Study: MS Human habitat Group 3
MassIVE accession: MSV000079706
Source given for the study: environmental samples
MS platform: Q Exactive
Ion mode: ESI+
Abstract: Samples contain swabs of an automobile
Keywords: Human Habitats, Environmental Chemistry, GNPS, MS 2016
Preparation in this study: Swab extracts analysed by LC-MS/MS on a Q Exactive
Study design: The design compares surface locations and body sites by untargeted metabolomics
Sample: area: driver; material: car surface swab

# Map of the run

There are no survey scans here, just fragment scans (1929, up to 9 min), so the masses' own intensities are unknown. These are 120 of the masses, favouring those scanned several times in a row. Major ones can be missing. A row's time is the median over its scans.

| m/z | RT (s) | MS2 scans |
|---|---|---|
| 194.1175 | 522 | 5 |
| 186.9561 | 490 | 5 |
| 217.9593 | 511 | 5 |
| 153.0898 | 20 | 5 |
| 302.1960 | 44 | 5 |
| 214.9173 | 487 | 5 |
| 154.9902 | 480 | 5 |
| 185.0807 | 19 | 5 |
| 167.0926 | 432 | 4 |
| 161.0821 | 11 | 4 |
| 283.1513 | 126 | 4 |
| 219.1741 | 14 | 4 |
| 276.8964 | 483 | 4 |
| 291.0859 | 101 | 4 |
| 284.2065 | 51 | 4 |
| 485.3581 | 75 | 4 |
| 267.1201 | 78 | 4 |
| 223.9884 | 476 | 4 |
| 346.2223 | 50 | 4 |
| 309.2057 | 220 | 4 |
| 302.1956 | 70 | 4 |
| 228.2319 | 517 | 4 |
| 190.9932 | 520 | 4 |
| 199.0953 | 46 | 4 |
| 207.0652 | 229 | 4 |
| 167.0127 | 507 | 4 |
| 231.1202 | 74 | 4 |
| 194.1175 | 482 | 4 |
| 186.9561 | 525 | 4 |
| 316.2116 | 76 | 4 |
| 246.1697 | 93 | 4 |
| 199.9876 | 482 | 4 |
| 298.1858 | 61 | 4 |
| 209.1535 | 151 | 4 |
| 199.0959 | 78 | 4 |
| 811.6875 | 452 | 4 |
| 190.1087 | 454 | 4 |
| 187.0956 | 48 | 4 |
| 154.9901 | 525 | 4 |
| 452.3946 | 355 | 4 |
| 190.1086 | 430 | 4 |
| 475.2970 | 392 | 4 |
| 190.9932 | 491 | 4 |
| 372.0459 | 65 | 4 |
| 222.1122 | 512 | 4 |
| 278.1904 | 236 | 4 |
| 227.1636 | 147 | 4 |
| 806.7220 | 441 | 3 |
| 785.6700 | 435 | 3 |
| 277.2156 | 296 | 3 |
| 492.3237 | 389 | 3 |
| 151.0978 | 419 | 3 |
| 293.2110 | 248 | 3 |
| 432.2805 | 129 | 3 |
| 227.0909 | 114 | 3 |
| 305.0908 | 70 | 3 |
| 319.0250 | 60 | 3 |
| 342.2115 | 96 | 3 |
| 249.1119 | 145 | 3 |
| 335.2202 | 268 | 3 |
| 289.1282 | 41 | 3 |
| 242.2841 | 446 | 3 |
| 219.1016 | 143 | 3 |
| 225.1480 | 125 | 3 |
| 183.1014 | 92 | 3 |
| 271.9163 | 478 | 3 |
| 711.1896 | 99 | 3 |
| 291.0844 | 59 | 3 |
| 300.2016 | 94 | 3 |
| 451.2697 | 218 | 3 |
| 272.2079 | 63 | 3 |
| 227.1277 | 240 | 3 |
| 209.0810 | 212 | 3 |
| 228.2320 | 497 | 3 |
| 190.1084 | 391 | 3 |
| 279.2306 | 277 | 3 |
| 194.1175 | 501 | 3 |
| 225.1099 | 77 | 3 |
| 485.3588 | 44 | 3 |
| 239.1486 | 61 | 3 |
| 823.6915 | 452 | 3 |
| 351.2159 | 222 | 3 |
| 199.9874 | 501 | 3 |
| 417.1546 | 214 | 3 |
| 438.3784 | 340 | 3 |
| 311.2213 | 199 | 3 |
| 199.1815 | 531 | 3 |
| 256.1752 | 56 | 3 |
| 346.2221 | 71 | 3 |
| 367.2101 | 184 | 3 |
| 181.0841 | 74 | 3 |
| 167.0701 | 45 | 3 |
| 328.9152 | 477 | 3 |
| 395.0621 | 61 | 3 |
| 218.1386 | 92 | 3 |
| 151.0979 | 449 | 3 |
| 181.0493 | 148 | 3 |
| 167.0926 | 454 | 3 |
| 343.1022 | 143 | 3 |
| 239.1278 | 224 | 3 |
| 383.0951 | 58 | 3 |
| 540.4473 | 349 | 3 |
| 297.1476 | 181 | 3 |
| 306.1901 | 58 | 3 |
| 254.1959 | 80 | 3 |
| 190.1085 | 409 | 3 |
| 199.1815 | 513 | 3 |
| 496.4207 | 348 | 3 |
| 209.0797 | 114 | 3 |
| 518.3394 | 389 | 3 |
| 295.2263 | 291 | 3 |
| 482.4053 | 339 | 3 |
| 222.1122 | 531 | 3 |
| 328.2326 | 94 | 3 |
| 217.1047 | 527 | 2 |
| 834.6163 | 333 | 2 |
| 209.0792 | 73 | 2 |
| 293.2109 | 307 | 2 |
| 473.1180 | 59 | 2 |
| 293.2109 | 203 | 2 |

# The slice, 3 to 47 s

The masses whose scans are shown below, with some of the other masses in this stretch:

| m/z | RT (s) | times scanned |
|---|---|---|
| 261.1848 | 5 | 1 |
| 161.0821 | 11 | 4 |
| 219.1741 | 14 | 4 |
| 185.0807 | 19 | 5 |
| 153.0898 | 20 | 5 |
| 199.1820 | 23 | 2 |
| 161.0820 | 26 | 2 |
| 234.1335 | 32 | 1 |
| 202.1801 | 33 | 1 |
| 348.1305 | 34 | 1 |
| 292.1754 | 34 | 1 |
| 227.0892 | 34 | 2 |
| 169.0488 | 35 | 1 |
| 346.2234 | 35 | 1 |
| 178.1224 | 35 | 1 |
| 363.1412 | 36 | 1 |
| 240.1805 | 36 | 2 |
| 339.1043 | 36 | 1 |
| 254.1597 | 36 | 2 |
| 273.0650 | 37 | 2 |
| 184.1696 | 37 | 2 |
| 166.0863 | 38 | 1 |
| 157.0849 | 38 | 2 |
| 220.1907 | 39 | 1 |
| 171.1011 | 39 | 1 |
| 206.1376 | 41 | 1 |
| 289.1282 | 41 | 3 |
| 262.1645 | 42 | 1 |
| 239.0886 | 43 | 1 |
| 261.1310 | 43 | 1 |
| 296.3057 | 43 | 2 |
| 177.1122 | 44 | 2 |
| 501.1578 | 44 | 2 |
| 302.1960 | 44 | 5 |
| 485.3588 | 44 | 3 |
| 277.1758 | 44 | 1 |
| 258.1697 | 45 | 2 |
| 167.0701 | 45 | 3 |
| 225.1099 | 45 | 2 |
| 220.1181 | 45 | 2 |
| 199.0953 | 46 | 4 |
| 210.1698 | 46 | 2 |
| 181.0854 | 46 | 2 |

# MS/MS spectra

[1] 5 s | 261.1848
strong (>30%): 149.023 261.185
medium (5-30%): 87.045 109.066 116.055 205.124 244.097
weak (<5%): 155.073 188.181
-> By mass alone: 109.066 C7H9O+, 87.045 C4H7O2+. Formula: undetermined. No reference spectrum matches.

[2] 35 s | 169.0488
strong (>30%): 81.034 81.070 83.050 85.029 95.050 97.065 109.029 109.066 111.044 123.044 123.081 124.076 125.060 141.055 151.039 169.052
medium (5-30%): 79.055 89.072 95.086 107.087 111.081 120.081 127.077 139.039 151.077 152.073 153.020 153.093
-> Losses from the precursor: CO to 141.055, CO2 to 125.060, C2H2O3 to 95.050, C3H2O3 to 83.050. By mass alone: 123.044 C7H7O2+, 109.029 C6H5O2+, 97.065 C6H9O+, 95.050 C6H7O+, 89.072 C3H9N2O+, 85.029 C4H5O2+, 83.050 C5H7O+, 81.070 C6H9+, 81.034 C5H5O+, 79.055 C6H7+. Formula: undetermined. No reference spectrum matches.

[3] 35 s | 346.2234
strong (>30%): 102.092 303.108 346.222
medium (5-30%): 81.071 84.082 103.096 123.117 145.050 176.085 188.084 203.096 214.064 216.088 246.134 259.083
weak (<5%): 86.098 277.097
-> Ion formula probably C17H32NO6+. This scan alone may not settle the call.
Peak formulas, by exact mass: 346.222 C17H32NO6+ precursor | 246.134 C11H20NO5+ (C6H12O lost) | 145.050 C6H9O4+ | 123.117 C9H15+ | 102.092 C5H12NO+
Chance of each structure for C17H31NO6 [M+H]+: CC1(C)CC(OC(=O)CCC(=O)OCCO)CC(C)(C)N1CCO (in silico), p=0.09 | CC1(C)CC(OCCOC(=O)CCC(=O)O)CC(C)(C)N1CCO (in silico), p=0.03 | not listed, p=0.88

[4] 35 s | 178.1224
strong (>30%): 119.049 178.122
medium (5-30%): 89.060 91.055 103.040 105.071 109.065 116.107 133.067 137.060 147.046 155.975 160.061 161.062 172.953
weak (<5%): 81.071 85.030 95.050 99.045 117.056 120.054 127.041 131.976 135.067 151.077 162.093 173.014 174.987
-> The ion is C11H16NO+.

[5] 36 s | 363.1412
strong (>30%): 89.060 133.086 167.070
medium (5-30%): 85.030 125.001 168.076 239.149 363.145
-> C12H28O10P+; most likely C12H27O10P as [M+H]+. No structure assigned. Class: Organic phosphoric acids and derivatives.
Peak formulas, by exact mass: 363.145 C12H28O10P+ precursor | 239.149 C10H23O6+ (C2H5O4P lost) | 167.070 C9H11O3+ | 89.060 C4H9O2+
Chance of each structure for C12H27O10P [M+H]+: hexaethylene glycol monophosphate, O=P(O)(O)OCCOCCOCCOCCOCCOCCO, p=0.45 | bis[2-[2-(2-hydroxyethoxy)ethoxy]ethyl] hydrogen phosphate, O=P(O)(OCCOCCOCCO)OCCOCCOCCO, p=0.04 | not listed, p=0.51

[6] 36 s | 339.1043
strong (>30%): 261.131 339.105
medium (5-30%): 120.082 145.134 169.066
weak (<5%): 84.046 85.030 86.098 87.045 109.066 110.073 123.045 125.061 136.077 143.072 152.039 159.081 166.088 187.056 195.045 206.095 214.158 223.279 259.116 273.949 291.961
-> By mass alone: 136.077 C8H10NO+, 86.098 C5H12N+. Formula: undetermined. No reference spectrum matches.

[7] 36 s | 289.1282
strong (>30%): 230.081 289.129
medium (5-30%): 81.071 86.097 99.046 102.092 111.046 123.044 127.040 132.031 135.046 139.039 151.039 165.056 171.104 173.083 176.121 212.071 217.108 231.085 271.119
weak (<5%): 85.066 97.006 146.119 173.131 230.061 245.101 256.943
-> C14H17N4O3+; most likely C14H16N4O3 as [M+H]+. No structure assigned.
Peak formulas, by exact mass: 289.129 C14H17N4O3+ precursor | 271.119 C14H15N4O2+ (H2O lost) | 230.081 C13H12NO3+ (CH5N3 lost) | 217.108 C11H13N4O+ (C3H4O2 lost) | 212.071 C13H10NO2+ (CH7N3O lost) | 176.121 C12H16O+• | 173.083 C9H9N4+ (C5H8O3 lost) | 151.039 C8H7O3+ (C6H10N4 lost) | 139.039 C7H7O3+ (C7H10N4 lost) | 127.040 C6H7O3+ (C8H10N4 lost) | 123.044 C7H7O2+ (C7H10N4O lost) | 102.092 C5H12NO+ (C9H5N3O2 lost) | 86.097 C5H12N+ | 81.071 C6H9+

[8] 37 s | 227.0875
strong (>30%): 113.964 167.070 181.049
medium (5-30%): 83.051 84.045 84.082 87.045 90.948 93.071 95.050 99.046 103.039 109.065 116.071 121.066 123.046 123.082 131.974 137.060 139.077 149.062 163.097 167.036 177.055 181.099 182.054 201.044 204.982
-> By mass alone: 103.039 C4H7O3+, 95.050 C6H7O+. Formula: undetermined. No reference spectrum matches.

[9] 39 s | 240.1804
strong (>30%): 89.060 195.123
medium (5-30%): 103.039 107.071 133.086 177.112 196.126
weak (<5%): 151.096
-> [M+NH4]+ of C10H22O5, probably 3,6,9,12-Tetraoxatetradecan-1-ol, CCOCCOCCOCCOCCO. Class: Organooxygen compounds.
Peak formulas, by exact mass: 195.123 C8H19O5+ (C2H7N lost) | 177.112 C8H17O4+ | 151.096 C6H15O4+ (C4H11NO lost) | 107.071 C4H11O3+ (C6H15NO2 lost) | 103.039 C4H7O3+ | 89.060 C4H9O2+
Chance of each structure for C10H22O5 [M+NH4]+: 3,6,9,12-Tetraoxatetradecan-1-ol, CCOCCOCCOCCOCCO, p=0.73 | not listed, p=0.27

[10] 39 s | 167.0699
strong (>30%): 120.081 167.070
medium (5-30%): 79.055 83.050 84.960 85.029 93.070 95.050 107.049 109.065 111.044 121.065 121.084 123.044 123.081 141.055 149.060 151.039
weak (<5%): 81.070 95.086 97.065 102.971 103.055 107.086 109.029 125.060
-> By mass alone: 123.044 C7H7O2+, 121.065 C8H9O+, 111.044 C6H7O2+, 109.065 C7H9O+, 109.029 C6H5O2+, 95.050 C6H7O+, 93.070 C7H9+, 85.029 C4H5O2+, 83.050 C5H7O+, 81.070 C6H9+, 79.055 C6H7+. Formula: undetermined. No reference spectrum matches.

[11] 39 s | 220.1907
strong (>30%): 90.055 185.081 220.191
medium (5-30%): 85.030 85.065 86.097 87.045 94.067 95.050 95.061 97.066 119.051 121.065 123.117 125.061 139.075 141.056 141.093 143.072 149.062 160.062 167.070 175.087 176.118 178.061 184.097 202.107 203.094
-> The ion is C11H26NO3+. This scan alone may not settle the call.

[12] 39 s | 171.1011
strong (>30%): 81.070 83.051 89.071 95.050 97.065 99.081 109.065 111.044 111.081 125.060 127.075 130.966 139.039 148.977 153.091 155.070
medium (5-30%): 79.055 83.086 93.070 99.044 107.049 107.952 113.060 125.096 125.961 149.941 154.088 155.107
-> C9H15O3+; most likely C9H14O3 as [M+H]+. No structure assigned.
Peak formulas, by exact mass: 155.070 C8H11O3+ (CH4 lost) | 153.091 C9H13O2+ (H2O lost) | 127.075 C7H11O2+ (C2H4O lost) | 125.096 C8H13O+ (CH2O2 lost) | 125.060 C7H9O2+ (C2H6O lost) | 113.060 C6H9O2+ (C3H6O lost) | 111.081 C7H11O+ (C2H4O2 lost) | 111.044 C6H7O2+ (C3H8O lost) | 109.065 C7H9O+ (C2H6O2 lost) | 107.049 C7H7O+ | 99.081 C6H11O+ (C3H4O2 lost) | 99.044 C5H7O2+ (C4H8O lost) | 97.065 C6H9O+ (C3H6O2 lost) | 95.050 C6H7O+ (C3H8O2 lost) | 93.070 C7H9+ (C2H6O3 lost) | 83.086 C6H11+ (C3H4O3 lost) | 81.070 C6H9+ (C3H6O3 lost) | 79.055 C6H7+ (C3H8O3 lost)

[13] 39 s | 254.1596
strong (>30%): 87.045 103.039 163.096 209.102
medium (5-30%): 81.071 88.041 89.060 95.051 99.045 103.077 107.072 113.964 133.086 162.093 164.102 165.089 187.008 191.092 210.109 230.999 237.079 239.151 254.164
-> C10H24NO6+; most likely C10H20O6 as [M+NH4]+. No structure assigned.
Peak formulas, by exact mass: 209.102 C8H17O6+ (C2H7N lost) | 191.092 C8H15O5+ | 163.096 C7H15O4+ (C3H9NO2 lost) | 103.039 C4H7O3+ | 89.060 C4H9O2+ (C6H15NO4 lost) | 87.045 C4H7O2+

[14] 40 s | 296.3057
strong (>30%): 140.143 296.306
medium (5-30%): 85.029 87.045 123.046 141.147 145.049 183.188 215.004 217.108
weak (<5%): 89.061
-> The ion is C18H38N3+. This scan alone may not settle the call.
Peak formulas, by exact mass: 296.306 C18H38N3+ precursor | 140.143 C9H18N+ (C9H20N2 lost)

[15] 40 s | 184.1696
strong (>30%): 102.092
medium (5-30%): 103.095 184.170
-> C11H22NO+; most likely C11H21NO as [M+H]+. No structure assigned.
Peak formulas, by exact mass: 184.170 C11H22NO+ precursor | 102.092 C5H12NO+ (C6H10 lost)

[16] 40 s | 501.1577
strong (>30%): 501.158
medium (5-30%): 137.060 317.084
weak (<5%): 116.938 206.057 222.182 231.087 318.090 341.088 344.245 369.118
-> Ion formula probably C20H30NaO13+.
Peak formulas, by exact mass: 501.158 C20H30NaO13+ precursor | 341.088 C15H17O9+ | 317.084 C11H18NaO9+ (C9H12O4 lost) | 231.087 C10H15O6+ | 206.057 C11H10O4+• | 137.060 C8H9O2+
Chance of each structure for C20H30O13 [M+Na]+: Kelampayoside A, COc1cc(OC2OC(COC3OCC(O)(CO)C3O)C(O)C(O)C2O)cc(OC)c1OC, p=0.19 | not listed, p=0.81

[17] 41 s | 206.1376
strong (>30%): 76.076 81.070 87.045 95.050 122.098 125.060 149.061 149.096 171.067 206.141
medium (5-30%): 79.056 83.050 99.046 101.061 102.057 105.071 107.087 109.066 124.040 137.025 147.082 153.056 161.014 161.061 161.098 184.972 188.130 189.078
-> The ion is C9H20NO4+. This scan alone may not settle the call.

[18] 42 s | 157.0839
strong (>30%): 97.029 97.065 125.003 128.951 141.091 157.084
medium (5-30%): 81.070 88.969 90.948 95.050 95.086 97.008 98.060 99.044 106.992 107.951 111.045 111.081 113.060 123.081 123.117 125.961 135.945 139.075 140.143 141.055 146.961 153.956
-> Ion formula probably C6H14NaO3+. The call may need more than this one scan. Much of the strong signal is not assigned to this ion.

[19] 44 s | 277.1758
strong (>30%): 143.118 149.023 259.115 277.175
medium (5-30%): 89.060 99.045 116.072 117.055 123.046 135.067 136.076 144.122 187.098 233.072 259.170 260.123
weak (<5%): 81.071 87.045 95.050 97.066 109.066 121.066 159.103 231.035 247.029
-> Ion formula probably C12H25N2O5+. Another ion of the same compound would help confirm this.
Peak formulas, by exact mass: 277.175 C12H25N2O5+ precursor | 149.023 C8H5O3+ | 143.118 C7H15N2O+ (C5H10O4 lost) | 136.076 C8H10NO+ | 117.055 C5H9O3+ (C7H16N2O2 lost) | 109.066 C7H9O+ | 95.050 C6H7O+ | 89.060 C4H9O2+ (C8H16N2O3 lost) | 87.045 C4H7O2+ (C8H18N2O3 lost) | 81.071 C6H9+ (C6H16N2O5 lost)

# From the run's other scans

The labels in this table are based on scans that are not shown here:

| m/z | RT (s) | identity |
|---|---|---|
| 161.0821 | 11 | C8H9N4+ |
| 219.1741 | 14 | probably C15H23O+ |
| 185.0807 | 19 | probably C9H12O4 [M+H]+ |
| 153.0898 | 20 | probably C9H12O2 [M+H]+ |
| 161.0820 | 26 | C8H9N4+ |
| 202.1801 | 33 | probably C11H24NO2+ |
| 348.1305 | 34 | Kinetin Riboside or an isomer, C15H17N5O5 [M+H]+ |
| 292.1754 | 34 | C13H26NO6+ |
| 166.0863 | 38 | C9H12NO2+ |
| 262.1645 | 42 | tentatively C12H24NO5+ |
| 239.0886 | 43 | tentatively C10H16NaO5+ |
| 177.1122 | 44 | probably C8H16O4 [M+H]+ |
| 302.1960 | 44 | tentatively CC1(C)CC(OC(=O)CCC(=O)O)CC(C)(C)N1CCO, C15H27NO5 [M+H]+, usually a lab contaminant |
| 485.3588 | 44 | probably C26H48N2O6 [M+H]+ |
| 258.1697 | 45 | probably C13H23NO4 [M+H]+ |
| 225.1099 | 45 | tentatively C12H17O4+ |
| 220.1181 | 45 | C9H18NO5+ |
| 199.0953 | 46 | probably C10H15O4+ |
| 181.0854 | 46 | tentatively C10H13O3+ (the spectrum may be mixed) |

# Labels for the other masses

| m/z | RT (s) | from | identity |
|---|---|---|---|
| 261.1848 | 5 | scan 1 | no label |
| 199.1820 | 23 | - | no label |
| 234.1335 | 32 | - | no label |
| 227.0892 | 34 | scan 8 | no label |
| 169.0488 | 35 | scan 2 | no label |
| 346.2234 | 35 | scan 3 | tentatively C17H32NO6+ |
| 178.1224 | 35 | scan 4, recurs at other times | probably C11H16NO+ (perhaps background, or a peak's tail) |
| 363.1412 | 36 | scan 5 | probably C12H27O10P [M+H]+ |
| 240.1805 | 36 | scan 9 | likely 3,6,9,12-Tetraoxatetradecan-1-ol, C10H22O5 [M+NH4]+, usually a lab contaminant |
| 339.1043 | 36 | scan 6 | no label |
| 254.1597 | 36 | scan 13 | probably C10H20O6 [M+NH4]+ |
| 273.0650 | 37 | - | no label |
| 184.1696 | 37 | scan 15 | probably C11H21NO [M+H]+ |
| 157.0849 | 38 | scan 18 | tentatively C6H14NaO3+ (the spectrum may be mixed) |
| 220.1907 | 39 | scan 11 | probably C11H26NO3+ |
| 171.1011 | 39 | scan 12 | probably C9H14O3 [M+H]+ |
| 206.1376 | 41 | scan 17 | probably C9H20NO4+ |
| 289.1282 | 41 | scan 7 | probably C14H16N4O3 [M+H]+ |
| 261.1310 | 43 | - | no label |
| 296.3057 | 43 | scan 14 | probably C18H38N3+ |
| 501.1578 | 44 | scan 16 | tentatively C20H30NaO13+ |
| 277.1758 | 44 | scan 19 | tentatively C12H25N2O5+ |
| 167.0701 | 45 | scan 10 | no label |
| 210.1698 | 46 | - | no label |